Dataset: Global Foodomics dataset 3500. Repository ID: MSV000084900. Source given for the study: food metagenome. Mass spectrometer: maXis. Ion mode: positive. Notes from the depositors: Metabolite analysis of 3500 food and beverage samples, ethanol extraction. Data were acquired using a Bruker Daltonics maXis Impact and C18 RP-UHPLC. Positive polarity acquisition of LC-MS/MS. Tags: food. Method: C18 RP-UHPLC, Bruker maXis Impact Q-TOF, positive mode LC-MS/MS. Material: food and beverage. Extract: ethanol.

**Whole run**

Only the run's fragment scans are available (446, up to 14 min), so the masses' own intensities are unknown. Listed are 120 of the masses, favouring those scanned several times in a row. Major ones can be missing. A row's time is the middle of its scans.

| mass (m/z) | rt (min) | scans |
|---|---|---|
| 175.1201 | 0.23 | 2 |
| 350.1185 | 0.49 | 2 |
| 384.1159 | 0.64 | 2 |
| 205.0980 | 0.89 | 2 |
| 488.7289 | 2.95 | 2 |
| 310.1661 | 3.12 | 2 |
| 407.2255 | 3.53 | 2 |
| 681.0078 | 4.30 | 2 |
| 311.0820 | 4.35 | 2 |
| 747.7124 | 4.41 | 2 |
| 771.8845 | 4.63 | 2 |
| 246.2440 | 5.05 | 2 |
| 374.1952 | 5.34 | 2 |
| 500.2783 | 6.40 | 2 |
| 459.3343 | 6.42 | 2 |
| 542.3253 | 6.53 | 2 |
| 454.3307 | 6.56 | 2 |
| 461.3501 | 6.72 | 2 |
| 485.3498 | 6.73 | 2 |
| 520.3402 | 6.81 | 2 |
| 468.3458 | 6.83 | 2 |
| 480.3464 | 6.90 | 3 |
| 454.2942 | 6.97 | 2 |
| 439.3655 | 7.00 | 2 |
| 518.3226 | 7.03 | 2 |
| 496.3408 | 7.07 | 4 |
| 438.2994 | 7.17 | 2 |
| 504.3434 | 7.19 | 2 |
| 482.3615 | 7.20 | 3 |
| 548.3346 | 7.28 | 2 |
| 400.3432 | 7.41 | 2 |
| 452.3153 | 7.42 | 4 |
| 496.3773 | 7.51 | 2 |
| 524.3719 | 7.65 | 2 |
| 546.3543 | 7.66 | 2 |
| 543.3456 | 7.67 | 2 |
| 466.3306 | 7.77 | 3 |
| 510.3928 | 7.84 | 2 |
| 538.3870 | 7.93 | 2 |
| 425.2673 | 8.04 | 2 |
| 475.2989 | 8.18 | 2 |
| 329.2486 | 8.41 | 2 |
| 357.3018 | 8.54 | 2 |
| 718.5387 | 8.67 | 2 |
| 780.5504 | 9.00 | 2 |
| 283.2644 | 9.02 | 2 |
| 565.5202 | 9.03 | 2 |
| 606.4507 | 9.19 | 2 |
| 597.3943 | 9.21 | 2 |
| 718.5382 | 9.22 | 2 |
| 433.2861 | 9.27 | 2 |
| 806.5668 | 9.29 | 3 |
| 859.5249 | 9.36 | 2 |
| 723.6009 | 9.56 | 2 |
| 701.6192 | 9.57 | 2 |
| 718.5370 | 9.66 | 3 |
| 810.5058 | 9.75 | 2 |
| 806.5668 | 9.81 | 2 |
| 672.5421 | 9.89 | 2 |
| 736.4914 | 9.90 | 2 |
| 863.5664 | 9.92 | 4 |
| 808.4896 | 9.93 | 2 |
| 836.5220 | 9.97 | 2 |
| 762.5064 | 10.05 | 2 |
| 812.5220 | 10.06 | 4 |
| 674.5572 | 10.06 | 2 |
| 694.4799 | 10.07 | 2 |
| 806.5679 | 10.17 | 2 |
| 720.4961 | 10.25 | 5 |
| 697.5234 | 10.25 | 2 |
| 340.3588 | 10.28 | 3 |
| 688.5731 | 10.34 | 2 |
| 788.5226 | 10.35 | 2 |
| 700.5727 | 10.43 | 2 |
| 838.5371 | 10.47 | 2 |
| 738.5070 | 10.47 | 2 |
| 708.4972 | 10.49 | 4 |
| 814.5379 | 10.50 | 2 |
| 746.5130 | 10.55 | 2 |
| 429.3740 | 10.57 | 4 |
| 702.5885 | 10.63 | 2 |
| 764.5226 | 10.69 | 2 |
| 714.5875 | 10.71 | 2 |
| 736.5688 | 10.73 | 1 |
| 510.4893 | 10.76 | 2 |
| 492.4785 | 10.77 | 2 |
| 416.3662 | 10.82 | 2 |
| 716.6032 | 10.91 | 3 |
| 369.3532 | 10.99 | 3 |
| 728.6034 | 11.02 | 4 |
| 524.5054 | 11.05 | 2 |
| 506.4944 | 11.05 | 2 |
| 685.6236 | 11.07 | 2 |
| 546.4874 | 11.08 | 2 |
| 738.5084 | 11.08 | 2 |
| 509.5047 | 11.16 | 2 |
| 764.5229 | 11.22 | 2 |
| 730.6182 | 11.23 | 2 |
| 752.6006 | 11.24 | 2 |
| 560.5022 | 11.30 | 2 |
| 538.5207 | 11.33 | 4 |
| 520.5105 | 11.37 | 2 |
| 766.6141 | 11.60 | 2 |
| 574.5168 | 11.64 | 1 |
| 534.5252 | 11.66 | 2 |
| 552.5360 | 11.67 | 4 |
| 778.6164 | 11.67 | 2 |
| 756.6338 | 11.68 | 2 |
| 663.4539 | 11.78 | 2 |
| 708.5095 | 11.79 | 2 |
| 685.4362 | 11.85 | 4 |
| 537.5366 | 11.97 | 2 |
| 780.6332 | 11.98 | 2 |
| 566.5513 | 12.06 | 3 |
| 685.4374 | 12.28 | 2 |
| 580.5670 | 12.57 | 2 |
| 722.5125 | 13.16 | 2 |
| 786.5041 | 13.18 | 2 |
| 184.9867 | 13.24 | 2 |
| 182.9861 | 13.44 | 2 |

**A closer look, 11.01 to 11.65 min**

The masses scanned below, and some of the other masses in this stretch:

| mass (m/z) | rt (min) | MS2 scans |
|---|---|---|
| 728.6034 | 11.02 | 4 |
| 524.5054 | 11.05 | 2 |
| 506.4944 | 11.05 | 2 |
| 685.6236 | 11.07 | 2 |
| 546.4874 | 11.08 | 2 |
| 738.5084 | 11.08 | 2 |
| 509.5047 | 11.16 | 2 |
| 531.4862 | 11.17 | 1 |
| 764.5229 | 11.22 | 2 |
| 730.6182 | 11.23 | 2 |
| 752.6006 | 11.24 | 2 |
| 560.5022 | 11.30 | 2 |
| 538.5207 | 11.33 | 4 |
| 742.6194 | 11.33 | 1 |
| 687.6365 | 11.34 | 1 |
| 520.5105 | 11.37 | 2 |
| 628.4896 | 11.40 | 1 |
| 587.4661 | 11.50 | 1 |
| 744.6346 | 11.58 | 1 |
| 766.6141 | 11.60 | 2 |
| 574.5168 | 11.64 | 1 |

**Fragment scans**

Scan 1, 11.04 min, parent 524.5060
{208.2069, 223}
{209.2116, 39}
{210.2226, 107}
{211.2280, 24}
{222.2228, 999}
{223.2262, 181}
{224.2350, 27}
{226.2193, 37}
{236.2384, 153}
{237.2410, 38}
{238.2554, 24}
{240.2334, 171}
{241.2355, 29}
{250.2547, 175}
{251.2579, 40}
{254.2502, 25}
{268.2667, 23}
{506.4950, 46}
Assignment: C33H66NO3+; most likely C33H65NO3 as [M+H]+. No structure assigned. Confidence 0.98.
Assigned peaks: 208.2069: C14H26N+ | 210.2226: C14H28N+ | 222.2228: C15H28N+ | 236.2384: C16H30N+ | 240.2334: C15H30NO+ | 250.2547: C17H32N+ | 506.4950: C33H64NO2+

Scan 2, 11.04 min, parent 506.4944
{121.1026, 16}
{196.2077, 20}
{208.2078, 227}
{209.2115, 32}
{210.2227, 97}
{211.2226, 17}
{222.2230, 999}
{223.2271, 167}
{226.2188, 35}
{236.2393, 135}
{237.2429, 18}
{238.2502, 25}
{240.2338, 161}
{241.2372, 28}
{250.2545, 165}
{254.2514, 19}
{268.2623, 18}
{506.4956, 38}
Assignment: Elutes with scan 1, and together they fit one molecule, C33H65NO3, as [M+H]+ there and [M+H-H2O]+ here. A weak lead: Cer 33:1;O2, C33H65NO3, [M+H-H2O]+. Confidence 0.68.
Assigned peaks: 208.2078: C14H26N+ | 210.2227: C14H28N+ | 222.2230: C15H28N+ | 236.2393: C16H30N+ | 240.2338: C15H30NO+ | 250.2545: C17H32N+ | 506.4956: C33H64NO2+ precursor

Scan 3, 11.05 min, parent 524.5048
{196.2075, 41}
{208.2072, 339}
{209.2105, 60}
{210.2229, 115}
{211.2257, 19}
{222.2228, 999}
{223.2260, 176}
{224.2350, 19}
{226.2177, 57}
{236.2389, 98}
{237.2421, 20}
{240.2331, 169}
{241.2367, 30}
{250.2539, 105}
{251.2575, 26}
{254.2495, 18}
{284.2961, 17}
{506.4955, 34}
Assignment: Appears at about the same time as scan 2, and the two masses fit one molecule, C33H65NO3, as [M+H-H2O]+ there and [M+H]+ here. That would make the ion C33H66NO3+.
Assigned peaks: 196.2075: C13H26N+ | 208.2072: C14H26N+ | 210.2229: C14H28N+ | 222.2228: C15H28N+ | 226.2177: C14H28NO+ | 236.2389: C16H30N+ | 240.2331: C15H30NO+ | 250.2539: C17H32N+

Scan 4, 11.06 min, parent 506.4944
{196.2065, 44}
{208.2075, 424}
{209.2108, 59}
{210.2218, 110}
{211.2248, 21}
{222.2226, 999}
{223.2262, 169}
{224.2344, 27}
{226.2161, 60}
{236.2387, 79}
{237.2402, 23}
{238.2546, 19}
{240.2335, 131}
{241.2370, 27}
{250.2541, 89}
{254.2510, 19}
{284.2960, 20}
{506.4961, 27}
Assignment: Comes out with scan 1, and the two masses fit one molecule, C33H65NO3, as [M+H]+ there and [M+H-H2O]+ here. A weak lead: Cer 33:1;O2, C33H65NO3, [M+H-H2O]+. Confidence 0.69.
Assigned peaks: 196.2065: C13H26N+ | 208.2075: C14H26N+ | 222.2226: C15H28N+ | 236.2387: C16H30N+ | 240.2335: C15H30NO+ | 250.2541: C17H32N+ | 506.4961: C33H64NO2+ precursor

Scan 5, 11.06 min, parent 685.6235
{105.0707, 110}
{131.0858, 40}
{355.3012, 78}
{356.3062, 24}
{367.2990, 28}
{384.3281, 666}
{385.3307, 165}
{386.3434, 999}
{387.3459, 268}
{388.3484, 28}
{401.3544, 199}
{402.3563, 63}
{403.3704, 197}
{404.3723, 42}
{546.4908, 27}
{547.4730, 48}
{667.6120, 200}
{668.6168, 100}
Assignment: Tentative composition C44H81N2O3+. Confidence 0.59.
Ranked candidates for C44H80N2O3 [M+H]+: 0.26 CCCCCCCCCCCCCCCCCC(=O)NCc1cccc(CNC(=O)CCCCCCCCCCC(O)CCCCCC)c1 | 0.74 not listed
Assigned peaks: 105.0707: C8H9+ | 355.3012: C25H39O+ | 384.3281: C26H42NO+ | 386.3434: C26H44NO+ | 401.3544: C26H45N2O+ | 403.3704: C26H47N2O+

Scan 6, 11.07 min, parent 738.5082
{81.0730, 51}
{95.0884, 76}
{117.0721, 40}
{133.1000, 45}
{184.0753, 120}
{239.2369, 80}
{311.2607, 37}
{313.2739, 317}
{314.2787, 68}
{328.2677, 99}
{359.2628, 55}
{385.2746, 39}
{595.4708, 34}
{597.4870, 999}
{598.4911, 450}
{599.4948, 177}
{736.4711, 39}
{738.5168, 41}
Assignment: Composition C41H73NO8P+; not identified further.

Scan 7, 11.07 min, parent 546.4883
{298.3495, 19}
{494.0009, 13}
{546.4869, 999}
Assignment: Comes out with scan 1, and the two masses fit one molecule, C33H65NO3, as [M+H]+ there and [M+Na]+ here. Probably Cer 33:1;O2, C33H65NO3, as [M+Na]+. This ion alone may not settle the call. Confidence 0.90.
Assigned peaks: 298.3495: C20H44N+ | 546.4869: C33H65NNaO3+ precursor

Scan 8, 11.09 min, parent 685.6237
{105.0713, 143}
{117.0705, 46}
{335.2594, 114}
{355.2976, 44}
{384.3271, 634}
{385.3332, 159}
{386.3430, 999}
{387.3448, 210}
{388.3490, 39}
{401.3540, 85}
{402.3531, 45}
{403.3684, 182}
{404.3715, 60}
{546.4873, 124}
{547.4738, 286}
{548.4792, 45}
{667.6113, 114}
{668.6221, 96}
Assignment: Tentative composition C44H81N2O3+. Confidence 0.59.
Ranked candidates for C44H80N2O3 [M+H]+: 0.26 CCCCCCCCCCCCCCCCCC(=O)NCc1cccc(CNC(=O)CCCCCCCCCCC(O)CCCCCC)c1 | 0.74 not listed
Assigned peaks: 105.0713: C8H9+ | 117.0705: C9H9+ | 335.2594: C21H35O3+ | 355.2976: C20H39N2O3+ | 384.3271: C26H42NO+ | 386.3430: C26H44NO+ | 401.3540: C26H45N2O+

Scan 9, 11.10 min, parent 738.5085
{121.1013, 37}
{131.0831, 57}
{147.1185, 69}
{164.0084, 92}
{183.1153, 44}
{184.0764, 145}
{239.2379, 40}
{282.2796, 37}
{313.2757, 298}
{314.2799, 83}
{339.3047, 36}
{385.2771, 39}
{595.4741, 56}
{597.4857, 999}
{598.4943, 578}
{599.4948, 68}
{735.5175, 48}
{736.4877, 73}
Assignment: Composition C41H73NO8P+; not identified further. Confidence 1.00. Likely class: Glycerophospholipids.
Assigned peaks: 147.1185: C11H15+ | 183.1153: C7H20O3P+ | 184.0764: C12H10NO+ | 239.2379: C16H31O+ | 313.2757: C19H37O3+

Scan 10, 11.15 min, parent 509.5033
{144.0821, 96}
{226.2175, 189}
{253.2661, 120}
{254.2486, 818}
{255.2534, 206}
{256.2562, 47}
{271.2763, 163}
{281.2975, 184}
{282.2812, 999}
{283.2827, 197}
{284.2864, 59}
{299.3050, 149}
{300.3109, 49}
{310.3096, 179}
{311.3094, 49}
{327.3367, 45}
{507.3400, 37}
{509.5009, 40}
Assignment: Tentatively N-[2-(tetradecanoylamino)ethyl]hexadecanamide, CCCCCCCCCCCCCCCC(=O)NCCNC(=O)CCCCCCCCCCCCC or a related isomer (C32H64N2O2, [M+H]+). Confidence 0.50.
Assigned peaks: 226.2175: C14H28NO+ | 253.2661: C16H33N2+ | 254.2486: C16H32NO+ | 271.2763: C16H35N2O+ | 281.2975: C18H37N2+ | 282.2812: C18H36NO+ | 311.3094: C19H39N2O+

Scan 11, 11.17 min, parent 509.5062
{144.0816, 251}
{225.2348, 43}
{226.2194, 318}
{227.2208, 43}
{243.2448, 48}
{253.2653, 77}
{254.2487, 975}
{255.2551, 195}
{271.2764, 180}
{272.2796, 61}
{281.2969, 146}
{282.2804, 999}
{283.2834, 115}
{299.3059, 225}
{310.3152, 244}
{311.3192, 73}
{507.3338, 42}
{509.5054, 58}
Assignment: Tentatively N-[2-(tetradecanoylamino)ethyl]hexadecanamide, CCCCCCCCCCCCCCCC(=O)NCCNC(=O)CCCCCCCCCCCCC or a related isomer (C32H64N2O2, [M+H]+). Confidence 0.50. Likely class: Fatty Acyls.
Assigned peaks: 225.2348: C14H29N2+ | 226.2194: C14H28NO+ | 243.2448: C14H31N2O+ | 253.2653: C16H33N2+ | 254.2487: C16H32NO+ | 271.2764: C16H35N2O+ | 281.2969: C18H37N2+ | 282.2804: C18H36NO+ | 509.5054: C32H65N2O2+ precursor

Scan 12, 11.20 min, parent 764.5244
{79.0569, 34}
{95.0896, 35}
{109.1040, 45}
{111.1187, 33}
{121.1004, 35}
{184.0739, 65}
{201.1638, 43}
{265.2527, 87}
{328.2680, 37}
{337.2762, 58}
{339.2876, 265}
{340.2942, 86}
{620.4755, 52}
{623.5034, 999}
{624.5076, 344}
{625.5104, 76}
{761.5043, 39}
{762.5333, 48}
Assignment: Composition C43H75NO8P+; not identified further.

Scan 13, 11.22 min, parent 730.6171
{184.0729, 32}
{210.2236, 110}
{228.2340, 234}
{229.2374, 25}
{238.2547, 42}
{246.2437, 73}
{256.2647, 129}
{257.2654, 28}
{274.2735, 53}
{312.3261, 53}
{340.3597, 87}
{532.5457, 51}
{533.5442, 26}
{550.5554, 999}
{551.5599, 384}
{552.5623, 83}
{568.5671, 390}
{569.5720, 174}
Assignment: Losses from the precursor: C6H10O5 to 568.5671, C6H12O6 to 550.5554.

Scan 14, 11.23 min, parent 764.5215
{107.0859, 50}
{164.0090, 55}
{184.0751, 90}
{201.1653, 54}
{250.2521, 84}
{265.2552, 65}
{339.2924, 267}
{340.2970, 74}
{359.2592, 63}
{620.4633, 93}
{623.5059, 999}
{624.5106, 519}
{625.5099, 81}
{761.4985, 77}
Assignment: Composition C43H75NO8P+; not identified further.

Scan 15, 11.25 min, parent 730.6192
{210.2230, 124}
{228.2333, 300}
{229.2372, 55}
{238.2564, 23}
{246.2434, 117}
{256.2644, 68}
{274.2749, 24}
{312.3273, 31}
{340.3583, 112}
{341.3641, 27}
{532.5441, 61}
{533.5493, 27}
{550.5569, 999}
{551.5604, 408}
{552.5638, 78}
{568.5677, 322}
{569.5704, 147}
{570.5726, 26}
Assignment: A weak lead: HexCer 36:0;O2, C42H83NO8, [M+H]+. Confidence 0.69.
Assigned peaks: 210.2230: C14H28N+ | 228.2333: C14H30NO+ | 246.2434: C14H32NO2+ | 256.2644: C16H34NO+ | 340.3583: C22H46NO+ | 550.5569: C36H72NO2+ | 568.5677: C36H74NO3+

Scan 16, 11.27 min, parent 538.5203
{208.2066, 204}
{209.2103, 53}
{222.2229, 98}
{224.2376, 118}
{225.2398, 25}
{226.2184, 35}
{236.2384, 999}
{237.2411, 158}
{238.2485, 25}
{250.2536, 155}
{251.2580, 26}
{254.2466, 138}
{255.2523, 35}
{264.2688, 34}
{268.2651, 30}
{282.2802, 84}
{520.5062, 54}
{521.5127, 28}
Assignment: A weak lead: Cer 34:1;O2, C34H67NO3, [M+H]+. Confidence 0.66.
Assigned peaks: 208.2066: C14H26N+ | 222.2229: C15H28N+ | 236.2384: C16H30N+ | 250.2536: C17H32N+ | 282.2802: C18H36NO+

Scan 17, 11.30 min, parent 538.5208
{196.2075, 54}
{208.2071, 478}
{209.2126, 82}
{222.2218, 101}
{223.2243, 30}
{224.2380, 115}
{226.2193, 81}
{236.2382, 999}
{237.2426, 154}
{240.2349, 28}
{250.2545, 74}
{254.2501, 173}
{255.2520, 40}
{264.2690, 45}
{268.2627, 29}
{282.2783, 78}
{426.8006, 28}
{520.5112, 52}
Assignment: A weak lead: Cer 34:1;O2, C34H67NO3, [M+H]+. This scan alone may not settle the call. Confidence 0.58.
Assigned peaks: 196.2075: C13H26N+ | 208.2071: C14H26N+ | 224.2380: C15H30N+ | 226.2193: C14H28NO+ | 236.2382: C16H30N+ | 250.2545: C17H32N+ | 254.2501: C16H32NO+ | 264.2690: C18H34N+ | 520.5112: C34H66NO2+

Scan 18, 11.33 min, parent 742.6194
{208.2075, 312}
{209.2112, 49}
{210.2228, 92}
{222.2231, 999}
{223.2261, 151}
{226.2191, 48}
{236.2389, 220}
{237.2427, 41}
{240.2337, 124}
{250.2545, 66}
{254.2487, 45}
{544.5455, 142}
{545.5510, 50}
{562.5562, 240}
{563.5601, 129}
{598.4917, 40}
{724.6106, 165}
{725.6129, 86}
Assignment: Probably HexCer 37:1;O2, C43H83NO8, as [M+H]+. Confidence 0.76.
Assigned peaks: 208.2075: C14H26N+ | 210.2228: C14H28N+ | 222.2231: C15H28N+ | 226.2191: C14H28NO+ | 236.2389: C16H30N+ | 240.2337: C15H30NO+ | 250.2545: C17H32N+ | 254.2487: C16H32NO+ | 563.5601: C41H71+ | 724.6106: C43H82NO7+

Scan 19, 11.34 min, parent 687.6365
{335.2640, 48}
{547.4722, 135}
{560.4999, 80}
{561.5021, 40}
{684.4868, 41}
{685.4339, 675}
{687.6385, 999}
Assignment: Composition C42H84N2NaO3+; not identified further. This ion alone may not settle the call.

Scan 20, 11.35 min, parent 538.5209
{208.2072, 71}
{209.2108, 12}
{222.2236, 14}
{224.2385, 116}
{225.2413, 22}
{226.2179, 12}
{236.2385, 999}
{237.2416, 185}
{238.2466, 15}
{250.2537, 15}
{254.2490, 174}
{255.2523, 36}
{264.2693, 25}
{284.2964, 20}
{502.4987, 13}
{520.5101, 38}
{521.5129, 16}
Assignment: A weak lead: Cer 34:1;O2, C34H67NO3, [M+H]+. Confidence 0.69.
Assigned peaks: 208.2072: C14H26N+ | 224.2385: C15H30N+ | 236.2385: C16H30N+ | 254.2490: C16H32NO+

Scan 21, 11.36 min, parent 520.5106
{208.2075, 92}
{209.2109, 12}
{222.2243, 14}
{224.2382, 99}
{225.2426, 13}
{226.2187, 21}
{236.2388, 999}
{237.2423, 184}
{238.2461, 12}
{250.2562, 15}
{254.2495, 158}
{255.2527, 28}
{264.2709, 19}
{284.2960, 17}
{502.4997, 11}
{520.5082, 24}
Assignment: Comes out with scan 16, and together they fit one molecule, C34H67NO3, as [M+H]+ there and [M+H-H2O]+ here. A weak lead: Cer 34:1;O2, C34H67NO3, [M+H-H2O]+. Confidence 0.67.
Assigned peaks: 208.2075: C14H26N+ | 224.2382: C15H30N+ | 236.2388: C16H30N+ | 254.2495: C16H32NO+ | 520.5082: C34H66NO2+ precursor

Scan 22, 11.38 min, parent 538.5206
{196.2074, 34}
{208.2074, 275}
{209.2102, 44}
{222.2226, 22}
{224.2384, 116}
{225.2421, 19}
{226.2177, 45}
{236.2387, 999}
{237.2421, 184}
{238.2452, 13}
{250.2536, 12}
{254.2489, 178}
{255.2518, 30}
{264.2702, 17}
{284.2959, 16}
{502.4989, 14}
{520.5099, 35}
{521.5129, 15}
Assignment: A weak lead: Cer 34:1;O2, C34H67NO3, [M+H]+. This scan alone may not settle the call. Confidence 0.58.
Assigned peaks: 208.2074: C14H26N+ | 224.2384: C15H30N+ | 226.2177: C14H28NO+ | 236.2387: C16H30N+ | 254.2489: C16H32NO+

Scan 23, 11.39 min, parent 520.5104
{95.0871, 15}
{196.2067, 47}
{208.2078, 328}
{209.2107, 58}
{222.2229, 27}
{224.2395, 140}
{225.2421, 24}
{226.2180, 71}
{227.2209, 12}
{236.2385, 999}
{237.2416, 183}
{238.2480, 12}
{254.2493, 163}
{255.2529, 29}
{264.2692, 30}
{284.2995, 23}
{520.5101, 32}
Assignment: Comes out with scan 16, and the two masses fit one molecule, C34H67NO3, as [M+H]+ there and [M+H-H2O]+ here. A weak lead: Cer 34:1;O2, C34H67NO3, [M+H-H2O]+. Confidence 0.66.
Assigned peaks: 196.2067: C13H26N+ | 208.2078: C14H26N+ | 224.2395: C15H30N+ | 226.2180: C14H28NO+ | 236.2385: C16H30N+ | 254.2493: C16H32NO+ | 520.5101: C34H66NO2+ precursor

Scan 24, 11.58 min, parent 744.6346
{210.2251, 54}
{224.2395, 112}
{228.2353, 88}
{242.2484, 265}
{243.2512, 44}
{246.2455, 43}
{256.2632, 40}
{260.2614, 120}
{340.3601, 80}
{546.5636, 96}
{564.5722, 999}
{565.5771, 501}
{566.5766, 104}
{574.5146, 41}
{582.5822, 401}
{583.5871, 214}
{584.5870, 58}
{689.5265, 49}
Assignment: Tentative composition C43H86NO8+.

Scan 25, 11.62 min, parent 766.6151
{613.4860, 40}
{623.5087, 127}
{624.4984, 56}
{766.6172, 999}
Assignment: Tentative composition C43H85NNaO8+. This ion alone may not settle the call.

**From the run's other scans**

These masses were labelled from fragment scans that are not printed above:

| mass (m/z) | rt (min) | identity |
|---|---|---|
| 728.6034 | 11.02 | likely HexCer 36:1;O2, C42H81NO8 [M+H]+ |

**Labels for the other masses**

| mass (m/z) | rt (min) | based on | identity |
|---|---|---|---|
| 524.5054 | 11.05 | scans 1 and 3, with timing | probably [M+H]+ of the molecule that gives 546.4874 (likely Cer 33:1;O2) |
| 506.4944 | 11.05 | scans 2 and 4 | tentatively Cer 33:1;O2, C33H65NO3 [M+H-H2O]+ |
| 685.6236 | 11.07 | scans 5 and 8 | tentatively C44H81N2O3+ |
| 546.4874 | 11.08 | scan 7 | likely Cer 33:1;O2, C33H65NO3 [M+Na]+ |
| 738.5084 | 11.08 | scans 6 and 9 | probably C41H73NO8P+ |
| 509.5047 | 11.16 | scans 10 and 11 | tentatively N-[2-(tetradecanoylamino)ethyl]hexadecanamide or an isomer, C32H64N2O2 [M+H]+, usually a lab contaminant |
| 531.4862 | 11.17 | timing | probably [M+Na]+ of the molecule that gives 509.5047 (C32H64N2O2), usually a lab contaminant |
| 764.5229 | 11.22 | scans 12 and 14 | probably C43H75NO8P+ |
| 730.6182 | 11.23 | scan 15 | tentatively HexCer 36:0;O2, C42H83NO8 [M+H]+ |
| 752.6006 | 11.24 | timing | probably [M+Na]+ of the molecule that gives 730.6182 (tentatively HexCer 36:0;O2) |
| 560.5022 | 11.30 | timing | probably [M+Na]+ of the molecule that gives 538.5207 (tentatively Cer 34:1;O2) |
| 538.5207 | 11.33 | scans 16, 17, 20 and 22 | tentatively Cer 34:1;O2, C34H67NO3 [M+H]+ |
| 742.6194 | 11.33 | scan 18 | likely HexCer 37:1;O2, C43H83NO8 [M+H]+ |
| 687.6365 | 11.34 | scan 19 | probably C42H84N2NaO3+ |
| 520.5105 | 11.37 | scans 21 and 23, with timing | probably [M+H-H2O]+ of the molecule that gives 538.5207 (tentatively Cer 34:1;O2) |
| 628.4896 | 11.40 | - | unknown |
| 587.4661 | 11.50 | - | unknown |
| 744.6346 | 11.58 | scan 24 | tentatively C43H86NO8+ |
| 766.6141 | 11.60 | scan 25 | tentatively C43H85NNaO8+ |
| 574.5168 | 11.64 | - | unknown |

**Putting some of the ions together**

- At 11.08 min, 2 masses probably come from one molecule, likely Cer 33:1;O2 (C33H65NO3): 546.4874 [M+Na]+ and 524.5054 [M+H]+.
- At 11.16 min, 2 masses probably come from one molecule, tentatively N-[2-(tetradecanoylamino)ethyl]hexadecanamide or an isomer (C32H64N2O2), usually a lab contaminant: 509.5047 [M+H]+ and 531.4862 [M+Na]+.
- At 11.23 min, 2 masses probably come from one molecule, tentatively HexCer 36:0;O2 (C42H83NO8): 730.6182 [M+H]+ and 752.6006 [M+Na]+.
- At 11.33 min, 3 masses probably come from one molecule, tentatively Cer 34:1;O2 (C34H67NO3): 538.5207 [M+H]+, 560.5022 [M+Na]+ and 520.5105 [M+H-H2O]+.